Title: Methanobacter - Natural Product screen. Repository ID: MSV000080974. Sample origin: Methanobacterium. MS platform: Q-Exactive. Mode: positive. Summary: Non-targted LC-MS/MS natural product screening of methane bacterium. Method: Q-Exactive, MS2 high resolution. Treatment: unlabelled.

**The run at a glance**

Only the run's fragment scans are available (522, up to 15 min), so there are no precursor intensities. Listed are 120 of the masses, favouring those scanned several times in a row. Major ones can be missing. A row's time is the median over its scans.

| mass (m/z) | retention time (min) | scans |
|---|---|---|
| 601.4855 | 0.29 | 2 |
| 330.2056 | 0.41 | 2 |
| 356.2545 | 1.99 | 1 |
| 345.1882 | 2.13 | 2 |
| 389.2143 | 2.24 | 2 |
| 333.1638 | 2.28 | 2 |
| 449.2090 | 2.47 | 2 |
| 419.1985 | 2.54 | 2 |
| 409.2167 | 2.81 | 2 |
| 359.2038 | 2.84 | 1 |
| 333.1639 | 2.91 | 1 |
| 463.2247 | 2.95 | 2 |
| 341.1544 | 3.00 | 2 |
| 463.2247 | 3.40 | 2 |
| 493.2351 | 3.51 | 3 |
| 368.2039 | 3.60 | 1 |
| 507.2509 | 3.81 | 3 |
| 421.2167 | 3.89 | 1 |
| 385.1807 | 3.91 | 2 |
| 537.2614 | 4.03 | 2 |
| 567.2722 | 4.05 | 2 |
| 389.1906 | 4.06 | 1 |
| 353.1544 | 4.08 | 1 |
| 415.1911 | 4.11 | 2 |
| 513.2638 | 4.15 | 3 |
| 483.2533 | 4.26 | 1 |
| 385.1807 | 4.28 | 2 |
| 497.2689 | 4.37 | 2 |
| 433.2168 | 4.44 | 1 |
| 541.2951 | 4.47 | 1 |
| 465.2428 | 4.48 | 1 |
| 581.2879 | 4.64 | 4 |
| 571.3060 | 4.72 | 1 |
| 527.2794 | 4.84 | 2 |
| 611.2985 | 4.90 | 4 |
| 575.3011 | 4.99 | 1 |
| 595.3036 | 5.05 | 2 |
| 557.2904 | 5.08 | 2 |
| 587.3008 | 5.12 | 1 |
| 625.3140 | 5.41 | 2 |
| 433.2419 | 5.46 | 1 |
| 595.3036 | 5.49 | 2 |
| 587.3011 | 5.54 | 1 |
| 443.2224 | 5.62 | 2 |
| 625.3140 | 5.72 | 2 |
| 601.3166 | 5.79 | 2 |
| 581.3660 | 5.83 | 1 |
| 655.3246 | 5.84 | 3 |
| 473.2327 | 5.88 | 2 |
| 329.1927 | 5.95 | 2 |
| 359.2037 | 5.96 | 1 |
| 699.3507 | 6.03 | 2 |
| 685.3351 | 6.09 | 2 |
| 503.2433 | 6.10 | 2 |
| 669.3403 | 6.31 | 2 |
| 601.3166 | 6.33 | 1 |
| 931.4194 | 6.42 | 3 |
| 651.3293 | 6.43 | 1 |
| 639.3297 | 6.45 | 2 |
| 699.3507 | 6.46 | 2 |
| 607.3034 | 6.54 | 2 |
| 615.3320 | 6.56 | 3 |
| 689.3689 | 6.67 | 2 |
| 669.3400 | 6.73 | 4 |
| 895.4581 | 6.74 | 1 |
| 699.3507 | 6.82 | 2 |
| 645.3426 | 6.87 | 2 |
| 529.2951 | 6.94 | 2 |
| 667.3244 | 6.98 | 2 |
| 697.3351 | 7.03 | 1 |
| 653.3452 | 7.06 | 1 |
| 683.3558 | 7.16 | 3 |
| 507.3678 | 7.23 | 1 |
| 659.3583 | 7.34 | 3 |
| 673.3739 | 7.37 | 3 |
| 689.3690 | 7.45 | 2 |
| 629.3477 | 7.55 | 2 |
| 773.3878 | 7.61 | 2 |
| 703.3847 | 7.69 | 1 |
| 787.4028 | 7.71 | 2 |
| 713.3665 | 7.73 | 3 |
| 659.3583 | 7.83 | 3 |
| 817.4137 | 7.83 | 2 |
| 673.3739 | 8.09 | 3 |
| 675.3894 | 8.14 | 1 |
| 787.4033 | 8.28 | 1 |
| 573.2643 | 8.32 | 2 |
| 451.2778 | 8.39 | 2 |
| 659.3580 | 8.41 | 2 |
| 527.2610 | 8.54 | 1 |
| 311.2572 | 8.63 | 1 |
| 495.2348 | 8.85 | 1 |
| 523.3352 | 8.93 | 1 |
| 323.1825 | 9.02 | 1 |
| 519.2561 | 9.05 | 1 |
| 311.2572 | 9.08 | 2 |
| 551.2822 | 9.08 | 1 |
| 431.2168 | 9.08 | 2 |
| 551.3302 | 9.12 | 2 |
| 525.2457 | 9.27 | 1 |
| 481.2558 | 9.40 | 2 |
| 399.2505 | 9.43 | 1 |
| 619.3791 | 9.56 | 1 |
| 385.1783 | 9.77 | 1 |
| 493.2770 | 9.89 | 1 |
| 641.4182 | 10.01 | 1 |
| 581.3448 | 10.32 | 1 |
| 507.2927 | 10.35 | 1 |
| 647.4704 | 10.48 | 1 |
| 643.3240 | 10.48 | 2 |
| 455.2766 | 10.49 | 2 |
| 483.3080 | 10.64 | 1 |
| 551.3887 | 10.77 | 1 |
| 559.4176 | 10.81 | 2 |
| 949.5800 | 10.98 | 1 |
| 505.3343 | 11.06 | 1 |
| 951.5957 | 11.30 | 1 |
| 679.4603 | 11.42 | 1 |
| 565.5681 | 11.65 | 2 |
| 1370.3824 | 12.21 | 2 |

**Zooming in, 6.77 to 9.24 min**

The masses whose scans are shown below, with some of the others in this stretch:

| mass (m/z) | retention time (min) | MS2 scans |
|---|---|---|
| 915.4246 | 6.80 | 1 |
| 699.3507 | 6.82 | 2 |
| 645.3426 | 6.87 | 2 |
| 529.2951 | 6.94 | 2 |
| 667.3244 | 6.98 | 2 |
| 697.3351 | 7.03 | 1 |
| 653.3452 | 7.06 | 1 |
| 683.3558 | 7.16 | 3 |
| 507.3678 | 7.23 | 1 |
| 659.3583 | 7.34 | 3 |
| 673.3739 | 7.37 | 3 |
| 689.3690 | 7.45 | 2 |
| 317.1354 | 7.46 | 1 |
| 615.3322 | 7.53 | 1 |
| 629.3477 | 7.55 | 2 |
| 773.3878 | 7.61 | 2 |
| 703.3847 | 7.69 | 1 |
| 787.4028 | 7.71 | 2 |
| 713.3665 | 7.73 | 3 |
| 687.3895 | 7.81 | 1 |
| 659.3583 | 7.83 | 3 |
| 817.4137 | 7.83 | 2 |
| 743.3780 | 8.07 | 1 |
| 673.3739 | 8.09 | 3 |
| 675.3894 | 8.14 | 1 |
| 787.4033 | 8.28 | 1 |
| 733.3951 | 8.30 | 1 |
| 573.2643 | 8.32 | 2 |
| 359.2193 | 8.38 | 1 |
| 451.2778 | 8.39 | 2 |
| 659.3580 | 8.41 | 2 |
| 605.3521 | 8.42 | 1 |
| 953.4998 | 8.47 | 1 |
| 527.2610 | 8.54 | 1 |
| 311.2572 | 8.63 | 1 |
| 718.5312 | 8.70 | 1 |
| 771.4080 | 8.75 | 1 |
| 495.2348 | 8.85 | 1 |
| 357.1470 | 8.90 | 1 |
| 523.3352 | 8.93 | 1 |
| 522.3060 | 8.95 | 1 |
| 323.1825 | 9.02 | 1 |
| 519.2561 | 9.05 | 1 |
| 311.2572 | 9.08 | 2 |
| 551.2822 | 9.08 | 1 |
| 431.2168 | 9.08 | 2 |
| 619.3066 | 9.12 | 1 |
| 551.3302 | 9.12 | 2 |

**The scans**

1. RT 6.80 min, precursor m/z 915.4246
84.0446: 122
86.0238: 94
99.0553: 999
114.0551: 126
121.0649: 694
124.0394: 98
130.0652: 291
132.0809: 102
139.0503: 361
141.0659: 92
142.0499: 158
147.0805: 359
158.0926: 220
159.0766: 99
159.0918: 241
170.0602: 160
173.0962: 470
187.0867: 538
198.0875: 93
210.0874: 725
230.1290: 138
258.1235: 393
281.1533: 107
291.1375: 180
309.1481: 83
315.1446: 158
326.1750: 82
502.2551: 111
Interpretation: Likely formula C46H58N8O12 ([M+H]+, ion C46H59N8O12+).
Peaks:
326.1750 = C20H24NO3+
309.1481 = C20H21O3+
281.1533 = C19H21O2+
258.1235 = C14H16N3O2+
230.1290 = C13H16N3O+
210.0874 = C9H12N3O3+
198.0875 = C8H12N3O3+
187.0867 = C11H11N2O+
173.0962 = C12H13O+
170.0602 = C11H8NO+
159.0918 = C10H11N2+
159.0766 = C6H11N2O3+
158.0926 = C6H12N3O2+
147.0805 = C10H11O+
142.0499 = C6H8NO3+
141.0659 = C6H9N2O2+
139.0503 = C6H7N2O2+
132.0809 = C9H10N+
130.0652 = C9H8N+
124.0394 = C6H6NO2+
121.0649 = C8H9O+
114.0551 = C5H8NO2+
99.0553 = C4H7N2O+
86.0238 = C3H4NO2+
84.0446 = C4H6NO+

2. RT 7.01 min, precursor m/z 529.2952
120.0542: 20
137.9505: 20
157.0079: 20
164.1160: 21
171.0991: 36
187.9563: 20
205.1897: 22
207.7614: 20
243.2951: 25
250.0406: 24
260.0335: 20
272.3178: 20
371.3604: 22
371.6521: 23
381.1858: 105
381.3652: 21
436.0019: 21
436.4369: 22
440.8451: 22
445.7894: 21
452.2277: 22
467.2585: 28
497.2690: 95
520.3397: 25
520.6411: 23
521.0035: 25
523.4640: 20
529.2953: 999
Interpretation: Neutral losses: CH4O to 497.2690, C12H20O10 to 205.1897. No confident formula. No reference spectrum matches.

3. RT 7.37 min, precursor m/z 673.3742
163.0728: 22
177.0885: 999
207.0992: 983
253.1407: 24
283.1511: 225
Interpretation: Candidate ion formulas, none certain: C32H58NaO13+ 0.23. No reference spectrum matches.

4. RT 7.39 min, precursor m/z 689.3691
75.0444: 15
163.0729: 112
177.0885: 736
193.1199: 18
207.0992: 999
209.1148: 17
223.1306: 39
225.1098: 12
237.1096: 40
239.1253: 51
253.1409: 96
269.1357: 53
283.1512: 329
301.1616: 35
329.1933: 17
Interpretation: Candidate ion formulas, none certain: C39H54NaO9+ 0.09. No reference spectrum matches.

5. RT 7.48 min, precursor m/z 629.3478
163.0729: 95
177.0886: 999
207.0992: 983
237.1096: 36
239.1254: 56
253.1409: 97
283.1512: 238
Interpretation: Candidate ion formulas, none certain: C30H54NaO12+ 0.23. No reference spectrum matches.

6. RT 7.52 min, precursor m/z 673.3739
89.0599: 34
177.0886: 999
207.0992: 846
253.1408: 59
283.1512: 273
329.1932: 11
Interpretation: Candidate ion formulas, none certain: C32H58NaO13+ 0.23. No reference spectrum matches.

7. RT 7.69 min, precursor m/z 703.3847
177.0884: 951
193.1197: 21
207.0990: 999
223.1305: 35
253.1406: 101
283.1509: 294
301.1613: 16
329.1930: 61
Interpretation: Candidate ion formulas, none certain: C33H60NaO14+ 0.24. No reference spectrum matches.

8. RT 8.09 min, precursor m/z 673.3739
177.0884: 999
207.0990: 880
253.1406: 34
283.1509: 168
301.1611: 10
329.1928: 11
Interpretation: Candidate ion formulas, none certain: C32H58NaO13+ 0.23. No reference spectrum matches.

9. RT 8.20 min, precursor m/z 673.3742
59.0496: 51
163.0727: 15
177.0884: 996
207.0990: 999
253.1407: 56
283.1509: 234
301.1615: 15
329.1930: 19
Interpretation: Fragments with one fitting formula: 59.0496 C3H7O+. Candidate ion formulas, none certain: C32H58NaO13+ 0.24. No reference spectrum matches.

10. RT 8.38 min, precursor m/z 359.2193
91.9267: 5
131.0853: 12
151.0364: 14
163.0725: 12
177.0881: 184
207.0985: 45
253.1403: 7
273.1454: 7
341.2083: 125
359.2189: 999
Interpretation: Likely formula C20H32O4 ([M+Na]+, ion C20H32NaO4+).
Peaks:
359.2189 = C20H32NaO4+ precursor
341.2083 = C20H30NaO3+
163.0725 = C8H12NaO2+
151.0364 = C6H8NaO3+
131.0853 = C10H11+

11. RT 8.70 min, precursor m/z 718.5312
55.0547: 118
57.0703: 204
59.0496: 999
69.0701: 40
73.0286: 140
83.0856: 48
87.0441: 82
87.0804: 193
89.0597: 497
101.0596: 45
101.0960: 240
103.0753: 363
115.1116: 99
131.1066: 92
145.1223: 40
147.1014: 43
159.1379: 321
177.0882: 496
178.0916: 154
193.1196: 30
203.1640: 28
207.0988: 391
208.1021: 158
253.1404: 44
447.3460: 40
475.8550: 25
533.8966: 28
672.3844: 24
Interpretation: Likely formula C35H72O13 ([M+NH4]+, ion C35H76NO13+). Likely class: Organooxygen compounds.
Peaks:
159.1379 = C9H19O2+
147.1014 = C7H15O3+
145.1223 = C8H17O2+
131.1066 = C7H15O2+
115.1116 = C7H15O+
103.0753 = C5H11O2+
101.0960 = C6H13O+
101.0596 = C5H9O2+
89.0597 = C4H9O2+
87.0804 = C5H11O+
87.0441 = C4H7O2+
83.0856 = C6H11+
73.0286 = C3H5O2+
59.0496 = C3H7O+
57.0703 = C4H9+
55.0547 = C4H7+

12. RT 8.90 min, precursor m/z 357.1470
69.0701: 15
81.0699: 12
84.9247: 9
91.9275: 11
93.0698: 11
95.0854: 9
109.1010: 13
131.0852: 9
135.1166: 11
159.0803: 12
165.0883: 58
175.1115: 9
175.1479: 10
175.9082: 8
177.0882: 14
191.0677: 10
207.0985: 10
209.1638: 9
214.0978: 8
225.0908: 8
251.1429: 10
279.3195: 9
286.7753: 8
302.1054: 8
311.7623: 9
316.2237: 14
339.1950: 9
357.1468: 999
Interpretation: Fragments with one fitting formula: 135.1166 C10H15+, 131.0852 C10H11+, 109.1010 C8H13+, 95.0854 C7H11+, 93.0698 C7H9+, 81.0699 C6H9+, 69.0701 C5H9+. No confident formula. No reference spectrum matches.

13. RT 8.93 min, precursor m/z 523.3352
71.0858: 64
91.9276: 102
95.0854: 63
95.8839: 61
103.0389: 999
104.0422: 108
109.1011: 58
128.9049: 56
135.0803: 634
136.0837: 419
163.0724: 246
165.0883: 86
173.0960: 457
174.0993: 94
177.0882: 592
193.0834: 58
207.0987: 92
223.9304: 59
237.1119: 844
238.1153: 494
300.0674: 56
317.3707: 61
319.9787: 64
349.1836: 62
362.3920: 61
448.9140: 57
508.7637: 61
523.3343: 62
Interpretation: Fragments with one fitting formula: 109.1011 C8H13+, 103.0389 C4H7O3+, 95.0854 C7H11+, 71.0858 C5H11+. No confident formula. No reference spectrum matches.

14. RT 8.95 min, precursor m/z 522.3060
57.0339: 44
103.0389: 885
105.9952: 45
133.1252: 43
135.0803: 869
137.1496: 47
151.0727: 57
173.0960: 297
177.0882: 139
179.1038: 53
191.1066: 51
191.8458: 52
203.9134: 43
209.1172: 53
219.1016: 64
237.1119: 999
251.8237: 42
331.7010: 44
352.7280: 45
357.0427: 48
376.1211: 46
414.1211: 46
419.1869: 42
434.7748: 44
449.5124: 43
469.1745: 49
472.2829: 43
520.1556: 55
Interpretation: Likely formula C28H40O8 ([M+NH4]+, ion C28H44NO8+).
Peaks:
237.1119 = C13H17O4+
219.1016 = C13H15O3+
209.1172 = C12H17O3+
191.1066 = C12H15O2+
173.0960 = C12H13O+
135.0803 = C9H11O+
103.0389 = C4H7O3+
57.0339 = C3H5O+

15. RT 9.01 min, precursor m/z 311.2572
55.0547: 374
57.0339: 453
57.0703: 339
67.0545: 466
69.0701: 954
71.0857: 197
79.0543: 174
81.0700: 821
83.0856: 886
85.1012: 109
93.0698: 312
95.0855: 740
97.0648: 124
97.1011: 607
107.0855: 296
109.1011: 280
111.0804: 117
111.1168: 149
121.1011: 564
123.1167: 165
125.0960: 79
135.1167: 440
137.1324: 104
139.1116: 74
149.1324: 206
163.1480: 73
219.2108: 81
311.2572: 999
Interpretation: The ion is C19H35O3+. Likely class: Glycerolipids.
Peaks:
311.2572 = C19H35O3+ precursor
219.2108 = C16H27+
163.1480 = C12H19+
149.1324 = C11H17+
139.1116 = C9H15O+
137.1324 = C10H17+
135.1167 = C10H15+
125.0960 = C8H13O+
123.1167 = C9H15+
121.1011 = C9H13+
111.1168 = C8H15+
111.0804 = C7H11O+
109.1011 = C8H13+
107.0855 = C8H11+
97.1011 = C7H13+
97.0648 = C6H9O+
95.0855 = C7H11+
93.0698 = C7H9+
85.1012 = C6H13+
83.0856 = C6H11+
81.0700 = C6H9+
79.0543 = C6H7+
71.0857 = C5H11+
69.0701 = C5H9+
67.0545 = C5H7+
57.0703 = C4H9+
57.0339 = C3H5O+
55.0547 = C4H7+

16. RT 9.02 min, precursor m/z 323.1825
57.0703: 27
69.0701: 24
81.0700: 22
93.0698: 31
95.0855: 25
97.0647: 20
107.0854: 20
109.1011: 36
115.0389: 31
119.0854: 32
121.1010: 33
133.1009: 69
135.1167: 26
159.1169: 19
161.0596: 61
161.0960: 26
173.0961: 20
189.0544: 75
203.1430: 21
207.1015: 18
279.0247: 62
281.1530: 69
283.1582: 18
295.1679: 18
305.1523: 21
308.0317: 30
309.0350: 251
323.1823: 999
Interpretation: Fragments with one fitting formula: 159.1169 C12H15+, 135.1167 C10H15+, 133.1009 C10H13+, 121.1010 C9H13+, 119.0854 C9H11+, 115.0389 C5H7O3+, 109.1011 C8H13+, 107.0854 C8H11+, 95.0855 C7H11+, 93.0698 C7H9+, 81.0700 C6H9+, 69.0701 C5H9+, 57.0703 C4H9+. No confident formula. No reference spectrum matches.

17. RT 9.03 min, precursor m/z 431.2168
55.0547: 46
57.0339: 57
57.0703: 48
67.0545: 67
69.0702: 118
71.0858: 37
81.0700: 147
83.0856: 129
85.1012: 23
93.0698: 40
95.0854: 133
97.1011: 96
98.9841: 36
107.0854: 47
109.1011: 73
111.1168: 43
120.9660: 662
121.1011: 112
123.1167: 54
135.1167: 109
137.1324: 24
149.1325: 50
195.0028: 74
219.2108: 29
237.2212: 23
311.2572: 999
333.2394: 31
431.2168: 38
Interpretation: Likely formula C19H37O7P ([M+Na]+, ion C19H37NaO7P+). Likely class: Glycerophospholipids.
Peaks:
431.2168 = C19H37NaO7P+ precursor
311.2572 = C17H36NaO3+
195.0028 = C3H9NaO6P+
149.1325 = C11H17+
135.1167 = C10H15+
123.1167 = C9H15+
121.1011 = C9H13+
111.1168 = C8H15+
109.1011 = C8H13+
107.0854 = C8H11+
97.1011 = C7H13+
95.0854 = C7H11+
93.0698 = C7H9+
83.0856 = C6H11+
81.0700 = C6H9+
69.0702 = C5H9+
67.0545 = C5H7+
57.0703 = C4H9+
57.0339 = C3H5O+
55.0547 = C4H7+

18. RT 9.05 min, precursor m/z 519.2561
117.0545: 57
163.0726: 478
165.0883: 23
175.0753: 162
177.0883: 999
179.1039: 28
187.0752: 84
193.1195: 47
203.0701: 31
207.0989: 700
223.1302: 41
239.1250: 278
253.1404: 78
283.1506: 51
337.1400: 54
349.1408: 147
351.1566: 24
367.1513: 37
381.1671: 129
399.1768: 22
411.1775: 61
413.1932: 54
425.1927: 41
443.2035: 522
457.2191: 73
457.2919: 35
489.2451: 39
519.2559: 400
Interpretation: Fragments with one fitting formula: 117.0545 C5H9O3+. Candidate ion formulas, none certain: C26H40NaO9+ 0.12. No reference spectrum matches.

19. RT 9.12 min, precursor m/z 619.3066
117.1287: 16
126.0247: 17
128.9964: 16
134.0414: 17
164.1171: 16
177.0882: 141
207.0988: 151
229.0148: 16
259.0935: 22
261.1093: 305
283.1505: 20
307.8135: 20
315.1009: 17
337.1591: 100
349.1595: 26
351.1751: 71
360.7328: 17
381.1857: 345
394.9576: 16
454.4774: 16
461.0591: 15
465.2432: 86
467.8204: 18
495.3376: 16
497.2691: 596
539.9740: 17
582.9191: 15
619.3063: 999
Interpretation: Candidate ion formulas, none certain: C31H48NaO11+ 0.10. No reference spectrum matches.

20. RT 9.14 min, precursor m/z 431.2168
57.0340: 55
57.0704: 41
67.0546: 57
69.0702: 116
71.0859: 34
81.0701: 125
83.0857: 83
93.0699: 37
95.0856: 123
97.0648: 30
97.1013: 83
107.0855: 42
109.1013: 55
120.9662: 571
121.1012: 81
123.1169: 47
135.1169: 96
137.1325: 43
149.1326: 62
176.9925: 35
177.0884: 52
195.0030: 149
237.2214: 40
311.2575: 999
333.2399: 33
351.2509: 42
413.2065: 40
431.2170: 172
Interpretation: Likely formula C19H37O7P ([M+Na]+, ion C19H37NaO7P+). Likely class: Glycerophospholipids.
Peaks:
431.2170 = C19H37NaO7P+ precursor
413.2065 = C19H35NaO6P+
351.2509 = C19H36NaO4+
311.2575 = C17H36NaO3+
195.0030 = C3H9NaO6P+
149.1326 = C11H17+
137.1325 = C10H17+
135.1169 = C10H15+
123.1169 = C9H15+
121.1012 = C9H13+
109.1013 = C8H13+
107.0855 = C8H11+
97.1013 = C7H13+
95.0856 = C7H11+
83.0857 = C6H11+
81.0701 = C6H9+
69.0702 = C5H9+
67.0546 = C5H7+
57.0704 = C4H9+
57.0340 = C3H5O+

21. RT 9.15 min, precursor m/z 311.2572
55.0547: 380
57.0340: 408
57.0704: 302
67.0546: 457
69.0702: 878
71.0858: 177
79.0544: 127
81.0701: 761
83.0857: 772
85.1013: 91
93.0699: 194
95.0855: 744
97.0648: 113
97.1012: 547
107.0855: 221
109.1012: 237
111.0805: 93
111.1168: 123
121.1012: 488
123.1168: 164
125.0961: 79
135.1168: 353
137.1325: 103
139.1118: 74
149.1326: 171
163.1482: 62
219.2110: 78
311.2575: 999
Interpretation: The ion is C19H35O3+. Likely class: Glycerolipids.
Peaks:
311.2575 = C19H35O3+ precursor
219.2110 = C16H27+
163.1482 = C12H19+
149.1326 = C11H17+
139.1118 = C9H15O+
137.1325 = C10H17+
135.1168 = C10H15+
125.0961 = C8H13O+
123.1168 = C9H15+
121.1012 = C9H13+
111.1168 = C8H15+
111.0805 = C7H11O+
109.1012 = C8H13+
107.0855 = C8H11+
97.1012 = C7H13+
97.0648 = C6H9O+
95.0855 = C7H11+
93.0699 = C7H9+
85.1013 = C6H13+
83.0857 = C6H11+
81.0701 = C6H9+
79.0544 = C6H7+
71.0858 = C5H11+
69.0702 = C5H9+
67.0546 = C5H7+
57.0704 = C4H9+
57.0340 = C3H5O+
55.0547 = C4H7+

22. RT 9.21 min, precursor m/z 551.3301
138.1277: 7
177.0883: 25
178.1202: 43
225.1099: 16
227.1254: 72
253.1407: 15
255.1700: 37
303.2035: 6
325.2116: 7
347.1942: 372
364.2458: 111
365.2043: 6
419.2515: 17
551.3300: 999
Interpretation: Candidate ion formulas, none certain: C27H48N2NaO8+ 0.11. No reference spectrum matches.

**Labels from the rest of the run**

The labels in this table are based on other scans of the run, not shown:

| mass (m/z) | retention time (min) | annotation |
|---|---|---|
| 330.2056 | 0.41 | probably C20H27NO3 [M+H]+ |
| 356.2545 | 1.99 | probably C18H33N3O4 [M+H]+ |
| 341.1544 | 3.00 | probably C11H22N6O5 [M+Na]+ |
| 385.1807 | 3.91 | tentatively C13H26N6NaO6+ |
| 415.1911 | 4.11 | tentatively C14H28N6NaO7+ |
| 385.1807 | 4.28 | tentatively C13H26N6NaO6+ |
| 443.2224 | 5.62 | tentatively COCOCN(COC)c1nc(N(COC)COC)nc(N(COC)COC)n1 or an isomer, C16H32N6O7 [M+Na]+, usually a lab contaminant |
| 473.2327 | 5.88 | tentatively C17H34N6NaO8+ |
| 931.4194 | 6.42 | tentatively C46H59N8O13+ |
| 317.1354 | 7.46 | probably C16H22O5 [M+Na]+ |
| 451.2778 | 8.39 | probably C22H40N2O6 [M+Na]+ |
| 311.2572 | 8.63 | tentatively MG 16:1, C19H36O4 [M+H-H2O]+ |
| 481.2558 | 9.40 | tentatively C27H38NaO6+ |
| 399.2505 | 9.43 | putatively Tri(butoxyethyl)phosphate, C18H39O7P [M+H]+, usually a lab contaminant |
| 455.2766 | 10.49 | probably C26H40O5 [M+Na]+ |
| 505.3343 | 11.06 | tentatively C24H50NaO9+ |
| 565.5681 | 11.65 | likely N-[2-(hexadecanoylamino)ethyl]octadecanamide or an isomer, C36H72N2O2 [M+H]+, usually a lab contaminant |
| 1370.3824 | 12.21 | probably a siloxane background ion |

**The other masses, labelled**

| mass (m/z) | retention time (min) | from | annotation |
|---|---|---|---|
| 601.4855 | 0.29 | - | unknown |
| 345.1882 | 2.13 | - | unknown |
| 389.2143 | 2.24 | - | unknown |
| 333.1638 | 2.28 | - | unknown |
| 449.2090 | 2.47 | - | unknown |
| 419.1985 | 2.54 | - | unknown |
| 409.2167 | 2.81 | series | probably an ethoxylated polymer, in a series with steps of C2H4O |
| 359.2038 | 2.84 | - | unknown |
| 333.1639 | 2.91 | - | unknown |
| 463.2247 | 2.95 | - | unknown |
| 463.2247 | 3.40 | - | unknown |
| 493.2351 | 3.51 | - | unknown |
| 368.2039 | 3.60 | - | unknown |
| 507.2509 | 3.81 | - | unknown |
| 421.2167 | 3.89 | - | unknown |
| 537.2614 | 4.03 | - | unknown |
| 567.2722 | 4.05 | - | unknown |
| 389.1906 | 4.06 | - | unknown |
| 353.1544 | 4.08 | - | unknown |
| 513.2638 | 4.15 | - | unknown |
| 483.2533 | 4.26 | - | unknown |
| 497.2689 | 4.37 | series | probably an ethoxylated polymer, in a series with steps of C2H4O |
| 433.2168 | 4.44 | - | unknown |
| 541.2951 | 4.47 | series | probably an ethoxylated polymer, in a series with steps of C2H4O |
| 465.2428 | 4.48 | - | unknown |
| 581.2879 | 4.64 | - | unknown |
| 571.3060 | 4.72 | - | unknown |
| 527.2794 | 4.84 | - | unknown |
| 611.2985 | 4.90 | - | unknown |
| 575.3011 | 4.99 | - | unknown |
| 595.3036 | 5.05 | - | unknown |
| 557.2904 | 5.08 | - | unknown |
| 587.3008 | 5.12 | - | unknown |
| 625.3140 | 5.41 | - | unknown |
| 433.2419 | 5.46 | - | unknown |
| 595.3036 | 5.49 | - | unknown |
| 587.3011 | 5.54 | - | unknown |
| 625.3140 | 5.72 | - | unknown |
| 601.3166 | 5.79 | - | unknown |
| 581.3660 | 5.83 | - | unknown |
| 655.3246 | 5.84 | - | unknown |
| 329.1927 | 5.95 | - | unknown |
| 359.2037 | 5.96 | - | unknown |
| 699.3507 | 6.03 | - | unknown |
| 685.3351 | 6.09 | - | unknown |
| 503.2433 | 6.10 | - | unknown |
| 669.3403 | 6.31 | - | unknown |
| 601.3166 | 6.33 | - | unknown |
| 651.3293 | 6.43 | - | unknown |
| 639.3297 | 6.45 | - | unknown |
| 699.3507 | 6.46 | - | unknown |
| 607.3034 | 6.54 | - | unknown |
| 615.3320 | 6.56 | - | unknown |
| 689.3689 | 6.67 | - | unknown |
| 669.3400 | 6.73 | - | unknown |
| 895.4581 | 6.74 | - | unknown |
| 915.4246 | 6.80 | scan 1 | probably C46H58N8O12 [M+H]+ |
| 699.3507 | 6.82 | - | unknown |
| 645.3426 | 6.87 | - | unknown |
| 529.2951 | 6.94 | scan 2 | unknown |
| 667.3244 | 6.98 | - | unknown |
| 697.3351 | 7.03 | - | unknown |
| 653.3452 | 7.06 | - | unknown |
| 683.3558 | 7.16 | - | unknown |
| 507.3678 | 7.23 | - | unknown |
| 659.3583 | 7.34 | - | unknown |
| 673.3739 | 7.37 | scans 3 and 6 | unknown |
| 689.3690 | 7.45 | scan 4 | unknown |
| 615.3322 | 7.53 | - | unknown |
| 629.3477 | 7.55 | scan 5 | unknown |
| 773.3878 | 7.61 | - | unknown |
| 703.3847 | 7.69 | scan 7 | unknown |
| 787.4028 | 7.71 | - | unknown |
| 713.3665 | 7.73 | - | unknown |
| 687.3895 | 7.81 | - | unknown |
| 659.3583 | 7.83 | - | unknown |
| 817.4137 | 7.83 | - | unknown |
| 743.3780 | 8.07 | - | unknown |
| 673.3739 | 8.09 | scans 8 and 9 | unknown |
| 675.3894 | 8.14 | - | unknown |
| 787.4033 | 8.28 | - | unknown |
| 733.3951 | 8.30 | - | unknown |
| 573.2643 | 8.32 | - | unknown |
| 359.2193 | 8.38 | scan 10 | probably C20H32O4 [M+Na]+ |
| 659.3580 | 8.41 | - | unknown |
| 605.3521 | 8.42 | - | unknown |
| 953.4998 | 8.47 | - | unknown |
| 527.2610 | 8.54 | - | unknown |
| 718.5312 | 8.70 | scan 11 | probably C35H72O13 [M+NH4]+ |
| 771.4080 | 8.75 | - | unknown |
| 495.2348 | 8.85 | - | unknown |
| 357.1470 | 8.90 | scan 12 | unknown |
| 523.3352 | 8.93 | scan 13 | unknown |
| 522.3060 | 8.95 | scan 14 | probably C28H40O8 [M+NH4]+ |
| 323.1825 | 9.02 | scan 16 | unknown |
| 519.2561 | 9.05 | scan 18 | unknown |
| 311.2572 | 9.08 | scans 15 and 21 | C19H35O3+ |
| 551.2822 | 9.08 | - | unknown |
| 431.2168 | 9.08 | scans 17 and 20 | probably C19H37O7P [M+Na]+ |
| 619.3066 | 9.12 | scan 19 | unknown |
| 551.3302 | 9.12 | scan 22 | unknown |
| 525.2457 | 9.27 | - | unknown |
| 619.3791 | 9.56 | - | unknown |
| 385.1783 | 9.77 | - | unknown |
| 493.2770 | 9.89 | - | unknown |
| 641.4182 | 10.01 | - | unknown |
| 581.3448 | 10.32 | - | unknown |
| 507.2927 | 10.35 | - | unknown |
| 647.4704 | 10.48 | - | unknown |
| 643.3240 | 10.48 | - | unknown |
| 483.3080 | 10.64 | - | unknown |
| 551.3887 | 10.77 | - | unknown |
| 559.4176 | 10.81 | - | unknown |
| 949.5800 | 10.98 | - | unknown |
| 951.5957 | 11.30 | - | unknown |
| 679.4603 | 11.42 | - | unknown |